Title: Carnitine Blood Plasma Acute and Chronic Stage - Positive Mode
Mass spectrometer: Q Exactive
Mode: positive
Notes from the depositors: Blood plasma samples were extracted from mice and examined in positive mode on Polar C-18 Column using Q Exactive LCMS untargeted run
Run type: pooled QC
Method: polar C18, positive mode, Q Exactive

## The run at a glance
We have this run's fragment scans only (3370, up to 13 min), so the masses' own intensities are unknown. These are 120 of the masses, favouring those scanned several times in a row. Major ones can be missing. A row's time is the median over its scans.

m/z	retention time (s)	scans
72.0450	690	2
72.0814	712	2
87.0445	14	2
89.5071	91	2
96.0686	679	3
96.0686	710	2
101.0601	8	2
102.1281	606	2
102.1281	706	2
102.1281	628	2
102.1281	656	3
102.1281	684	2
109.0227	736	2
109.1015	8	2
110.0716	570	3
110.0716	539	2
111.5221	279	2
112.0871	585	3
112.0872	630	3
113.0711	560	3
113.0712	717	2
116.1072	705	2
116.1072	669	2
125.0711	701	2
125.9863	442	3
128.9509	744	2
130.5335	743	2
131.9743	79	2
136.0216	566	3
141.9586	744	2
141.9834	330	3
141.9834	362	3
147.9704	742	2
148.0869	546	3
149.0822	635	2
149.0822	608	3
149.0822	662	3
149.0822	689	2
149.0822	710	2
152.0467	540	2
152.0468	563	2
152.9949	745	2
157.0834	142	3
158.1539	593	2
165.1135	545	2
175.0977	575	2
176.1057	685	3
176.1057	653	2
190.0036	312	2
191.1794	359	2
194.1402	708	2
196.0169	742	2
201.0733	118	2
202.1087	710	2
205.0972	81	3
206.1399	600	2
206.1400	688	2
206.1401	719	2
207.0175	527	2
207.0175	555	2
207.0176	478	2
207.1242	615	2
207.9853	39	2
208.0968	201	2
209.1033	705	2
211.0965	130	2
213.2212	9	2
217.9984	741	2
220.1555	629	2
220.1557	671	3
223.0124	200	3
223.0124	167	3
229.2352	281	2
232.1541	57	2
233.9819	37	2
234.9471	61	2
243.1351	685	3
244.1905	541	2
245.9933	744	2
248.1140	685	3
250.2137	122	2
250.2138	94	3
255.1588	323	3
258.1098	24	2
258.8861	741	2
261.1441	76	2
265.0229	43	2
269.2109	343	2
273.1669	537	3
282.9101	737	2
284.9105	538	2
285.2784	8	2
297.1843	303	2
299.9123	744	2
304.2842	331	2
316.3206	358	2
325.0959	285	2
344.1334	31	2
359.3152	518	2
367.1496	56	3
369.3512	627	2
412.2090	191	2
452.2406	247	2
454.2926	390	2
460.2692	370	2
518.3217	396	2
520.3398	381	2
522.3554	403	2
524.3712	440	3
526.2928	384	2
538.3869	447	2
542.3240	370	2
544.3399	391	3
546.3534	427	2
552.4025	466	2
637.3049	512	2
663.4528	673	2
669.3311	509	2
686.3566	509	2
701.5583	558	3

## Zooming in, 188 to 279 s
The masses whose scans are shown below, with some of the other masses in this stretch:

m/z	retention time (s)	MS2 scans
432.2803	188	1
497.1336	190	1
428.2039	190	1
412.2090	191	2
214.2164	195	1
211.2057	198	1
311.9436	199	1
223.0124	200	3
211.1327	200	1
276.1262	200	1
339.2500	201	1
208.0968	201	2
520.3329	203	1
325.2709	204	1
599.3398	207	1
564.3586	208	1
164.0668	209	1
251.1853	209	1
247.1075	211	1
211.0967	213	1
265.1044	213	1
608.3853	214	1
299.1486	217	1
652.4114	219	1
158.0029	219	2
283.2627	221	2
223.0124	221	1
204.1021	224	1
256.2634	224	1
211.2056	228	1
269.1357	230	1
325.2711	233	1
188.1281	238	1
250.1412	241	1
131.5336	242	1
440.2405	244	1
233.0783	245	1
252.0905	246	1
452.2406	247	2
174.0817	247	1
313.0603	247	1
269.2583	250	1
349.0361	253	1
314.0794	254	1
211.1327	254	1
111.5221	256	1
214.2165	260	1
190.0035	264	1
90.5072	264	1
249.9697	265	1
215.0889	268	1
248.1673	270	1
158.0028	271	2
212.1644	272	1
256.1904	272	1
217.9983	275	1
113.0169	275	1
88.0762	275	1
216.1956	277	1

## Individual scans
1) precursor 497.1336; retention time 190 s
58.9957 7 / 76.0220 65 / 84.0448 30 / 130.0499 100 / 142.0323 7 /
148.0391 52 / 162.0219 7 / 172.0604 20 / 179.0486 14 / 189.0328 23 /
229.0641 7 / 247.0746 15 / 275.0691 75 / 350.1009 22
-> Likely formula C20H24N4O9S ([M+H]+, ion C20H25N4O9S+). Likely class: Carboxylic acids and derivatives.
Assigned peaks:
  275.0691 C10H15N2O5S+
  247.0746 C9H15N2O4S+
  229.0641 C9H13N2O3S+
  189.0328 C6H9N2O3S+
  172.0604 C7H10NO4+
  162.0219 C5H8NO3S+
  148.0391 C8H6NO2+
  142.0323 C6H8NOS+
  130.0499 C5H8NO3+
  84.0448 C4H6NO+
  76.0220 C2H6NS+
  58.9957 C2H3S+

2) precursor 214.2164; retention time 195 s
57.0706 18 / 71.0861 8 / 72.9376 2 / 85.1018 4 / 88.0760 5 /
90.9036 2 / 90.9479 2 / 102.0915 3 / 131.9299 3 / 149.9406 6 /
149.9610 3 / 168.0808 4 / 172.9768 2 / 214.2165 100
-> Likely formula C13H27NO ([M+H]+, ion C13H28NO+).
Assigned peaks:
  214.2165 precursor
  102.0915 C5H12NO+
  88.0760 C4H10NO+
  85.1018 C6H13+
  71.0861 C5H11+
  57.0706 C4H9+
Possible structures for C13H27NO [M+H]+ (probability):
  N-methyldodecanamide, CCCCCCCCCCCC(=O)NC, p=26%
  Tridecanamide, CCCCCCCCCCCCC(N)=O, p=5%
  something else, p=69%

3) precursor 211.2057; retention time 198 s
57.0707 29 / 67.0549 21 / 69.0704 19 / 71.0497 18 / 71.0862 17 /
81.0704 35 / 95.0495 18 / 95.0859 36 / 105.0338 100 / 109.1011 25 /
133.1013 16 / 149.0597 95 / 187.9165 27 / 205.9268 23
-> Likely formula C14H26O ([M+H]+, ion C14H27O+).

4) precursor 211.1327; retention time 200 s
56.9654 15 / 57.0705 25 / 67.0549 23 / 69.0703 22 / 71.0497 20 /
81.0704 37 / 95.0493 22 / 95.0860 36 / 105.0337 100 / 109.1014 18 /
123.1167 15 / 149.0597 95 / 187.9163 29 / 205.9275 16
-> Likely formula C12H18O3 ([M+H]+, ion C12H19O3+).
Assigned peaks:
  149.0597 C9H9O2+
  123.1167 C9H15+ loss of C3H4O3
  109.1014 C8H13+
  105.0337 C7H5O+
  95.0860 C7H11+
  95.0493 C6H7O+
  81.0704 C6H9+
  71.0497 C4H7O+
  69.0703 C5H9+
  67.0549 C5H7+
  57.0705 C4H9+

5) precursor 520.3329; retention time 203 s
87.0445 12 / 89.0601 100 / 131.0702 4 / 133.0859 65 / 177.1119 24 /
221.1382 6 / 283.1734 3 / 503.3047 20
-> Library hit: undecaethylene glycol; C22H46O12; [M+NH4]+; OCCOCCOCCOCCOCCOCCOCCOCCOCCOCCOCCO. Regioisomers cannot be ruled out by MS2. Class: Organooxygen compounds.
Assigned peaks:
  221.1382 C10H21O5+ (piece *CCOCCOCCOCCOCCO)
  177.1119 C8H17O4+ (piece *CCOCCOCCOCCO)
  133.0859 C6H13O3+ (piece *CCOCCOCCO)
  131.0702 C6H11O3+
  89.0601 C4H9O2+ (piece *CCOCCO)
  87.0445 C4H7O2+

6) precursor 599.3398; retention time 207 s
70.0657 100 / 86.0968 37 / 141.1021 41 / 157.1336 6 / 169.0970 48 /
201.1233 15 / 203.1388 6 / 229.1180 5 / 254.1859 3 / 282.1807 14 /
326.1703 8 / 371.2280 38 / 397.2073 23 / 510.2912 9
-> Likely formula C27H46N6O9 ([M+H]+, ion C27H47N6O9+). Likely class: Polypeptides.
Assigned peaks:
  510.2912 C24H40N5O7+ loss of C3H7NO2
  397.2073 C18H29N4O6+
  229.1180 C10H17N2O4+
  203.1388 C9H19N2O3+
  201.1233 C9H17N2O3+
  169.0970 C8H13N2O2+
  157.1336 C8H17N2O+
  141.1021 C7H13N2O+
  86.0968 C5H12N+
  70.0657 C4H8N+

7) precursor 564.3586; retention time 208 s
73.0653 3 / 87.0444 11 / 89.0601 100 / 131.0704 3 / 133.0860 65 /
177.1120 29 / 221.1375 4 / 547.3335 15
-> [M+NH4]+ of dodecaethylene glycol (C24H50O13); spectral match. OCCOCCOCCOCCOCCOCCOCCOCCOCCOCCOCCOCCO. Belongs to Organic oxygen compounds / Organooxygen compounds.
Assigned peaks:
  547.3335 C24H51O13+ loss of NH3
  177.1120 C8H17O4+ (piece *CCOCCOCCOCCO)
  133.0860 C6H13O3+ (piece *CCOCCOCCO)
  131.0704 C6H11O3+
  89.0601 C4H9O2+ (piece *CCOCCO)
  87.0444 C4H7O2+
  73.0653 C4H9O+

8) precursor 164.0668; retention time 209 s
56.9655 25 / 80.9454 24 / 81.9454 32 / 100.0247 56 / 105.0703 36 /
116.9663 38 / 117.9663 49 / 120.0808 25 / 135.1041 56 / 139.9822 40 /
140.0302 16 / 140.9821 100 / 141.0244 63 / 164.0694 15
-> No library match. Formula: undetermined. Low-mass fragments fit 105.0703 C8H9+.

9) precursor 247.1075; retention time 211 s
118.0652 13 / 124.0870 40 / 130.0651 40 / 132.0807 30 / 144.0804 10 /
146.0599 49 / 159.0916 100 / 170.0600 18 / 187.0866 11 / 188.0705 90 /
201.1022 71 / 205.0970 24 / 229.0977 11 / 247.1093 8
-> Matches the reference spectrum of N-Acetyltryptophan. Formula C13H14N2O3, ion [M+H]+, structure CC(=O)NC(Cc1c[nH]c2ccccc12)C(=O)O. Belongs to Organic acids and derivatives / Carboxylic acids and derivatives.
Assigned peaks:
  247.1093 precursor
  229.0977 C13H13N2O2+ loss of H2O
  205.0970 C11H13N2O2+ loss of C2H2O
  201.1022 C12H13N2O+ loss of CH2O2
  188.0705 C11H10NO2+ (piece *C(Cc1c[nH]c2ccccc12)C(=O)O)
  187.0866 C11H11N2O+ loss of C2H4O2
  170.0600 C11H8NO+ loss of C2H7NO2
  159.0916 C10H11N2+ tryptophan immonium
  146.0599 C9H8NO+
  144.0804 C10H10N+
  132.0807 C9H10N+ (piece *Cc1c[nH]c2ccccc12)
  130.0651 C9H8N+ indolylmethyl (quinolinium)
  118.0652 C8H8N+ (piece *c1c[nH]c2ccccc12)

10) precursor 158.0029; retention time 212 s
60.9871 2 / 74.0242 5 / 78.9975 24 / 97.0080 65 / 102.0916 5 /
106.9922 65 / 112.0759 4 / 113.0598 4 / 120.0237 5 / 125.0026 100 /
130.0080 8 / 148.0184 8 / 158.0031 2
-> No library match. Formula: undetermined.

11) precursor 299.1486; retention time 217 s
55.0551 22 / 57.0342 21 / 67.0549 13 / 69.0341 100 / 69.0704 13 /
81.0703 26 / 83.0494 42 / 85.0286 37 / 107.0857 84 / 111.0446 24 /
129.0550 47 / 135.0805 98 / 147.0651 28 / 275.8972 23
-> Likely formula C15H22O6 ([M+H]+, ion C15H23O6+).
Assigned peaks:
  147.0651 C6H11O4+
  135.0805 C9H11O+
  129.0550 C6H9O3+
  111.0446 C6H7O2+
  107.0857 C8H11+
  85.0286 C4H5O2+
  83.0494 C5H7O+
  81.0703 C6H9+
  69.0704 C5H9+
  69.0341 C4H5O+
  67.0549 C5H7+
  57.0342 C3H5O+
  55.0551 C4H7+
Possible structures for C15H22O6 [M+H]+ (probability):
  Cc1ccc(C2OCC(O)C(C(O)C(O)CO)O2)cc1C, p=14%
  Cc1ccc(C2OC(CO)C(O)C(C(O)CO)O2)cc1C, p=11%
  Cc1ccc(C2OCC(O)C(C(O)C(O)CO)O2)c(C)c1, p=5%
  something else, p=70%

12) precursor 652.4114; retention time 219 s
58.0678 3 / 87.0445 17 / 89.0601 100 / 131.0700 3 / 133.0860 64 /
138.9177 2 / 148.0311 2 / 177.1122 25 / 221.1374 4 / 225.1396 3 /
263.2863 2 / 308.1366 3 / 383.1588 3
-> [M+NH4]+ of C28H58O15. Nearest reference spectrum HO-PEG14-OH, OCCOCCOCCOCCOCCOCCOCCOCCOCCOCCOCCOCCOCCOCCO; the fit is partial, so an isomer is as likely.
Assigned peaks:
  177.1122 C8H17O4+
  133.0860 C6H13O3+
  131.0700 C6H11O3+
  89.0601 C4H9O2+
  87.0445 C4H7O2+

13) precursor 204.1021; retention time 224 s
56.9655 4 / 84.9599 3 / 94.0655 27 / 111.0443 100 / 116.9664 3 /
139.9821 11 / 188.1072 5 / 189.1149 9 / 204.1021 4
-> Tentatively [5-(anilinomethyl)furan-2-yl]methanol, OCc1ccc(CNc2ccccc2)o1 (C12H13NO2, [M+H]+).
Assigned peaks:
  204.1021 precursor
  111.0443 C6H7O2+ loss of C6H7N
  94.0655 C6H8N+
Possible structures for C12H13NO2 [M+H]+ (probability):
  [5-(anilinomethyl)furan-2-yl]methanol, OCc1ccc(CNc2ccccc2)o1, p=52%
  3-[(phenylamino)methylidene]pentane-2,4-dione, CC(=O)C(=CNc1ccccc1)C(C)=O, p=4%
  something else, p=44%

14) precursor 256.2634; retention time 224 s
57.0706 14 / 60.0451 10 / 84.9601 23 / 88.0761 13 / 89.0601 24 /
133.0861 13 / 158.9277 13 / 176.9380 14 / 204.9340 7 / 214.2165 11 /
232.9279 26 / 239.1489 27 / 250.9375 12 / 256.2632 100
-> Tentative composition C16H34NO+. This spectrum alone may not be enough to confirm it.

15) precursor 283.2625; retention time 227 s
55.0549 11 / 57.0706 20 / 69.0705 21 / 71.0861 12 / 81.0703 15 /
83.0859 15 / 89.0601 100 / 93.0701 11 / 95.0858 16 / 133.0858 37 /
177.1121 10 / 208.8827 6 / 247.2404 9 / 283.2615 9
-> Tentatively the lipid FA 18:1 (C18H34O2, [M+H]+).
Assigned peaks:
  283.2615 precursor
  95.0858 C7H11+
  93.0701 C7H9+
  83.0859 C6H11+
  81.0703 C6H9+
  71.0861 C5H11+
  69.0705 C5H9+
  57.0706 C4H9+
  55.0549 C4H7+

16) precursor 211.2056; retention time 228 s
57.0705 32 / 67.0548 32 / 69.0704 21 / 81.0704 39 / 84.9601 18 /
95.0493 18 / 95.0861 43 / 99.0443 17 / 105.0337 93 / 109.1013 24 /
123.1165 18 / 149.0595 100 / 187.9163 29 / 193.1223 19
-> Likely formula C14H26O ([M+H]+, ion C14H27O+).

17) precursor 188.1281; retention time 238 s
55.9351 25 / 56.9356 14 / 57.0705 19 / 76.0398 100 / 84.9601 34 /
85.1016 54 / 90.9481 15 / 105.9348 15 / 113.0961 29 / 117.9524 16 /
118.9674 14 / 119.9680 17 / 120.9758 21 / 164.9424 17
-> Tentatively N-Heptanoylglycine, CCCCCCC(=O)NCC(=O)O or a related isomer (C9H17NO3, [M+H]+).
Assigned peaks:
  113.0961 C7H13O+ loss of C2H5NO2
  85.1016 C6H13+
  76.0398 C2H6NO2+
  57.0705 C4H9+
Possible structures for C9H17NO3 [M+H]+ (probability):
  N-Heptanoylglycine, CCCCCCC(=O)NCC(=O)O, p=39%
  4-methylhexanoylglycine, CCC(C)CCC(=O)NCC(=O)O, p=4%
  something else, p=57%

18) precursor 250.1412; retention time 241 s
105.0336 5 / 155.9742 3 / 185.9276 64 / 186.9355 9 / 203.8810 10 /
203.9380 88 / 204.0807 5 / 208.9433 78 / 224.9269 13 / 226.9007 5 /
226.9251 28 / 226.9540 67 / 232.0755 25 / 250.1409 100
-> Likely inorganic or metal-containing ion.

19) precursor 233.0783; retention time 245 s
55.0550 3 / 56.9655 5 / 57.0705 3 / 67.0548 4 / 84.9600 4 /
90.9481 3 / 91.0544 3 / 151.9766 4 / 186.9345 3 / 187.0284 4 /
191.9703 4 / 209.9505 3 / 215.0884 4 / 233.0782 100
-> The ion is C11H14NaO4+. A better scan would help confirm this.

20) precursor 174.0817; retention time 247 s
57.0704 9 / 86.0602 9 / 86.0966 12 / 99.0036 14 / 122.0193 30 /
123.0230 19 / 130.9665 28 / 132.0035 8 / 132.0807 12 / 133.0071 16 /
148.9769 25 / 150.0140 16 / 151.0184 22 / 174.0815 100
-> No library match. Formula: undetermined. Low-mass fragments fit 57.0704 C4H9+.

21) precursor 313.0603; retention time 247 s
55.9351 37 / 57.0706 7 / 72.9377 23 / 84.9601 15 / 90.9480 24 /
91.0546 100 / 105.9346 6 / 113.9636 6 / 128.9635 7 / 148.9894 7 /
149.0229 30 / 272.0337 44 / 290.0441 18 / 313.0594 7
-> Likely inorganic or metal-containing ion.

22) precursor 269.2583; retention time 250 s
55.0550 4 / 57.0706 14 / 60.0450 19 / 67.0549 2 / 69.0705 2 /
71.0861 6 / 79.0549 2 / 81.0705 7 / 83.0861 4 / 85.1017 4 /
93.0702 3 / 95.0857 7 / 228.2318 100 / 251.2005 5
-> Tentative composition C16H33N2O+. This ion alone may not settle the call.
Assigned peaks:
  228.2318 C14H30NO+ loss of C2H3N
  95.0857 C7H11+
  81.0705 C6H9+
  71.0861 C5H11+
  60.0450 C2H6NO+
  57.0706 C4H9+

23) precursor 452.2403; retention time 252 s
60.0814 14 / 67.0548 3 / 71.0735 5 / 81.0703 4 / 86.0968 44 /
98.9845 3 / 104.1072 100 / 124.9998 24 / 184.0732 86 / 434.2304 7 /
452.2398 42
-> Likely formula C20H38NO8P ([M+H]+, ion C20H39NO8P+). Likely class: Glycerophospholipids.
Assigned peaks:
  452.2398 precursor
  434.2304 C20H37NO7P+ loss of H2O
  184.0732 C5H15NO4P+
  124.9998 C2H6O4P+
  104.1072 C5H14NO+
  86.0968 C5H12N+
  60.0814 C3H10N+

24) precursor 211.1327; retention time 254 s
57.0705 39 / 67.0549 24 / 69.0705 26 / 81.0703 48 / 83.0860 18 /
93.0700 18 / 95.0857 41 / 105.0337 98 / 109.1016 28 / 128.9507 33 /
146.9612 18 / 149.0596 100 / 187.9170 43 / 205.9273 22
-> The ion is C12H19O3+.
Assigned peaks:
  149.0596 C9H9O2+
  109.1016 C8H13+
  105.0337 C7H5O+
  95.0857 C7H11+
  93.0700 C7H9+
  83.0860 C6H11+
  81.0703 C6H9+
  69.0705 C5H9+
  67.0549 C5H7+
  57.0705 C4H9+

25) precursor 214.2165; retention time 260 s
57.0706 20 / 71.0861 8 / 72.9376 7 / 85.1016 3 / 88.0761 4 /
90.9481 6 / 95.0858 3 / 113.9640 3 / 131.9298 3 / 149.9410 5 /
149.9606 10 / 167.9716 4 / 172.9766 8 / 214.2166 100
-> Likely formula C13H27NO ([M+H]+, ion C13H28NO+).

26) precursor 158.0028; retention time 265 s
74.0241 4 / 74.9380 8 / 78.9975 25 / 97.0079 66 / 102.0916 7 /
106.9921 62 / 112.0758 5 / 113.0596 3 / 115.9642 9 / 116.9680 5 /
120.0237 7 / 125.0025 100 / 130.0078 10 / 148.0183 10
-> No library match. Formula: undetermined. Neutral losses: CO to 130.0078.

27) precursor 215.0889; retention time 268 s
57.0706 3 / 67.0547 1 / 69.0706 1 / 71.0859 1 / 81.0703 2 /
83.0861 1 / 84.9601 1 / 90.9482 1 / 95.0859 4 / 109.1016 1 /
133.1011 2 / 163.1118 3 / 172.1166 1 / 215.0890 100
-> Tentative composition C8H16NaO5+. This spectrum alone may not be enough to confirm it.
Assigned peaks:
  215.0890 precursor
  95.0859 C7H11+
  83.0861 C6H11+
  81.0703 C6H9+
  71.0859 C5H11+
  69.0706 C5H9+
  67.0547 C5H7+
  57.0706 C4H9+

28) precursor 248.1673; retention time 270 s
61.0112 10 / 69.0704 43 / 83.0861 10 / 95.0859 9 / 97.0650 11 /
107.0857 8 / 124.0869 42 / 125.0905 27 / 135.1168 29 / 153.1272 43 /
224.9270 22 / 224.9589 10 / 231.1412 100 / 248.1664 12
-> The ion is C12H26NO2S+.
Assigned peaks:
  248.1664 precursor
  231.1412 C12H23O2S+ loss of NH3
  153.1272 C10H17O+
  135.1168 C10H15+
  107.0857 C8H11+
  97.0650 C6H9O+
  95.0859 C7H11+
  83.0861 C6H11+
  69.0704 C5H9+
  61.0112 C2H5S+

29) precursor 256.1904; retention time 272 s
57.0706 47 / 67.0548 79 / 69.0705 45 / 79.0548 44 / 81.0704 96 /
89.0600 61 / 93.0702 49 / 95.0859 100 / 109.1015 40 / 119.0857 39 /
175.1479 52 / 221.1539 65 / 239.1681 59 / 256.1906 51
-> The ion is C14H26NO3+.
Assigned peaks:
  256.1906 precursor
  221.1539 C14H21O2+ loss of H2O + NH3
  175.1479 C13H19+
  119.0857 C9H11+
  109.1015 C8H13+
  95.0859 C7H11+
  93.0702 C7H9+
  81.0704 C6H9+
  79.0548 C6H7+
  69.0705 C5H9+
  67.0548 C5H7+
  57.0706 C4H9+

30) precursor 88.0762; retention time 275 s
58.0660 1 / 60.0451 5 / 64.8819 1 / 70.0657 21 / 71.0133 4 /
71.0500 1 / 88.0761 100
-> Likely formula C4H9NO ([M+H]+, ion C4H10NO+).
Assigned peaks:
  88.0761 precursor
  70.0657 C4H8N+ loss of H2O
  60.0451 C2H6NO+ loss of C2H4
Possible structures for C4H9NO [M+H]+ (probability):
  N-ethylacetamide, CCNC(C)=O, p=43%
  3-methylazetidin-2-ol, CC1CNC1O, p=6%
  1-methylazetidin-2-ol, CN1CCC1O, p=6%
  2-methylazetidin-2-ol, CC1(O)CCN1, p=4%
  something else, p=41%

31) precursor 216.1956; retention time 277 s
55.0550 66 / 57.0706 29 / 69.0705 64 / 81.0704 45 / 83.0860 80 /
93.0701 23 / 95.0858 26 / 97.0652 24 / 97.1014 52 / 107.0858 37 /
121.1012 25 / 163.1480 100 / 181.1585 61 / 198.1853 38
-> The ion is C12H26NO2+. Likely class: Fatty Acyls.
Assigned peaks:
  198.1853 C12H24NO+ loss of H2O
  181.1585 C12H21O+ loss of H2O + NH3
  163.1480 C12H19+ loss of 2 H2O + NH3
  121.1012 C9H13+
  107.0858 C8H11+
  97.1014 C7H13+
  97.0652 C6H9O+
  95.0858 C7H11+
  93.0701 C7H9+
  83.0860 C6H11+
  81.0704 C6H9+
  69.0705 C5H9+
  57.0706 C4H9+
  55.0550 C4H7+

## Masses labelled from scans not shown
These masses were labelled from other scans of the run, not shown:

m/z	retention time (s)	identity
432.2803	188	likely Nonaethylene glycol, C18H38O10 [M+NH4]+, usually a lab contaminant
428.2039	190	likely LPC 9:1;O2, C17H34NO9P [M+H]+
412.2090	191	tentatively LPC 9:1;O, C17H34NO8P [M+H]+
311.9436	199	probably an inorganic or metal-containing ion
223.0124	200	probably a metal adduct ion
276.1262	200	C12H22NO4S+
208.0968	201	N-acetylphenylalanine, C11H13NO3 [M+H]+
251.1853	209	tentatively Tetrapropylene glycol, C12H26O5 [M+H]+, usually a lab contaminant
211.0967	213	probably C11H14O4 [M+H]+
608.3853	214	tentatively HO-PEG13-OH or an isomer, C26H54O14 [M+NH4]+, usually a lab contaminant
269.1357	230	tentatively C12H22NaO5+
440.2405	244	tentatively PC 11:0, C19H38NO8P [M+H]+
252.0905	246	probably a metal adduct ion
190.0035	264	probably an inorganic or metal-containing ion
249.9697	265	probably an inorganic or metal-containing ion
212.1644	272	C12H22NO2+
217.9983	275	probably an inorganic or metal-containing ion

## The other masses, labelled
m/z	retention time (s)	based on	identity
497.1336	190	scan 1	probably C20H24N4O9S [M+H]+
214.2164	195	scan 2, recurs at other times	probably C13H27NO [M+H]+ (perhaps background, or a peak's tail)
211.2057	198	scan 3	probably C14H26O [M+H]+
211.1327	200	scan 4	probably C12H18O3 [M+H]+
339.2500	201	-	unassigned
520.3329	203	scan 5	putatively undecaethylene glycol, C22H46O12 [M+NH4]+, usually a lab contaminant
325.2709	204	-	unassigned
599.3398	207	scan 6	probably C27H46N6O9 [M+H]+
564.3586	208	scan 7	putatively dodecaethylene glycol, C24H50O13 [M+NH4]+, usually a lab contaminant
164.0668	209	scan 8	unassigned
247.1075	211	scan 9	putatively N-Acetyltryptophan, C13H14N2O3 [M+H]+
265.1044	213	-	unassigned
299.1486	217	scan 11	probably C15H22O6 [M+H]+
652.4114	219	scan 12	tentatively HO-PEG14-OH or an isomer, C28H58O15 [M+NH4]+, usually a lab contaminant
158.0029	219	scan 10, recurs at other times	unassigned (perhaps background, or a peak's tail)
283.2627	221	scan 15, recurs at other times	tentatively FA 18:1, C18H34O2 [M+H]+ (perhaps background, or a peak's tail)
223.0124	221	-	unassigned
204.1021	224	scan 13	tentatively [5-(anilinomethyl)furan-2-yl]methanol, C12H13NO2 [M+H]+
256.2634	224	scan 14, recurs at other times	tentatively C16H34NO+ (perhaps background, or a peak's tail)
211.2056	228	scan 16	probably C14H26O [M+H]+
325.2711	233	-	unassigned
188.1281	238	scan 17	tentatively N-Heptanoylglycine or an isomer, C9H17NO3 [M+H]+
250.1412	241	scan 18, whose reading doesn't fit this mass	unassigned
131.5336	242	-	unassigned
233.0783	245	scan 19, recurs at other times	probably C11H14NaO4+ (perhaps background, or a peak's tail)
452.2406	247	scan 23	probably C20H38NO8P [M+H]+
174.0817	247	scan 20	unassigned
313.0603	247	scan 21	probably an inorganic or metal-containing ion
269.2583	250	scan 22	tentatively C16H33N2O+
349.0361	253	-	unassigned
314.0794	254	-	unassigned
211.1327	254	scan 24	C12H19O3+
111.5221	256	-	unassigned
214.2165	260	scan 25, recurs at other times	probably C13H27NO [M+H]+ (perhaps background, or a peak's tail)
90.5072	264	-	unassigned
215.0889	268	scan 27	tentatively C8H16NaO5+
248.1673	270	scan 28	C12H26NO2S+
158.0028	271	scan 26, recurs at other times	unassigned (perhaps background, or a peak's tail)
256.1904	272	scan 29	C14H26NO3+
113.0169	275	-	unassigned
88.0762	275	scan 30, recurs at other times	probably C4H9NO [M+H]+ (perhaps background, or a peak's tail)
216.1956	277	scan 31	C12H26NO2+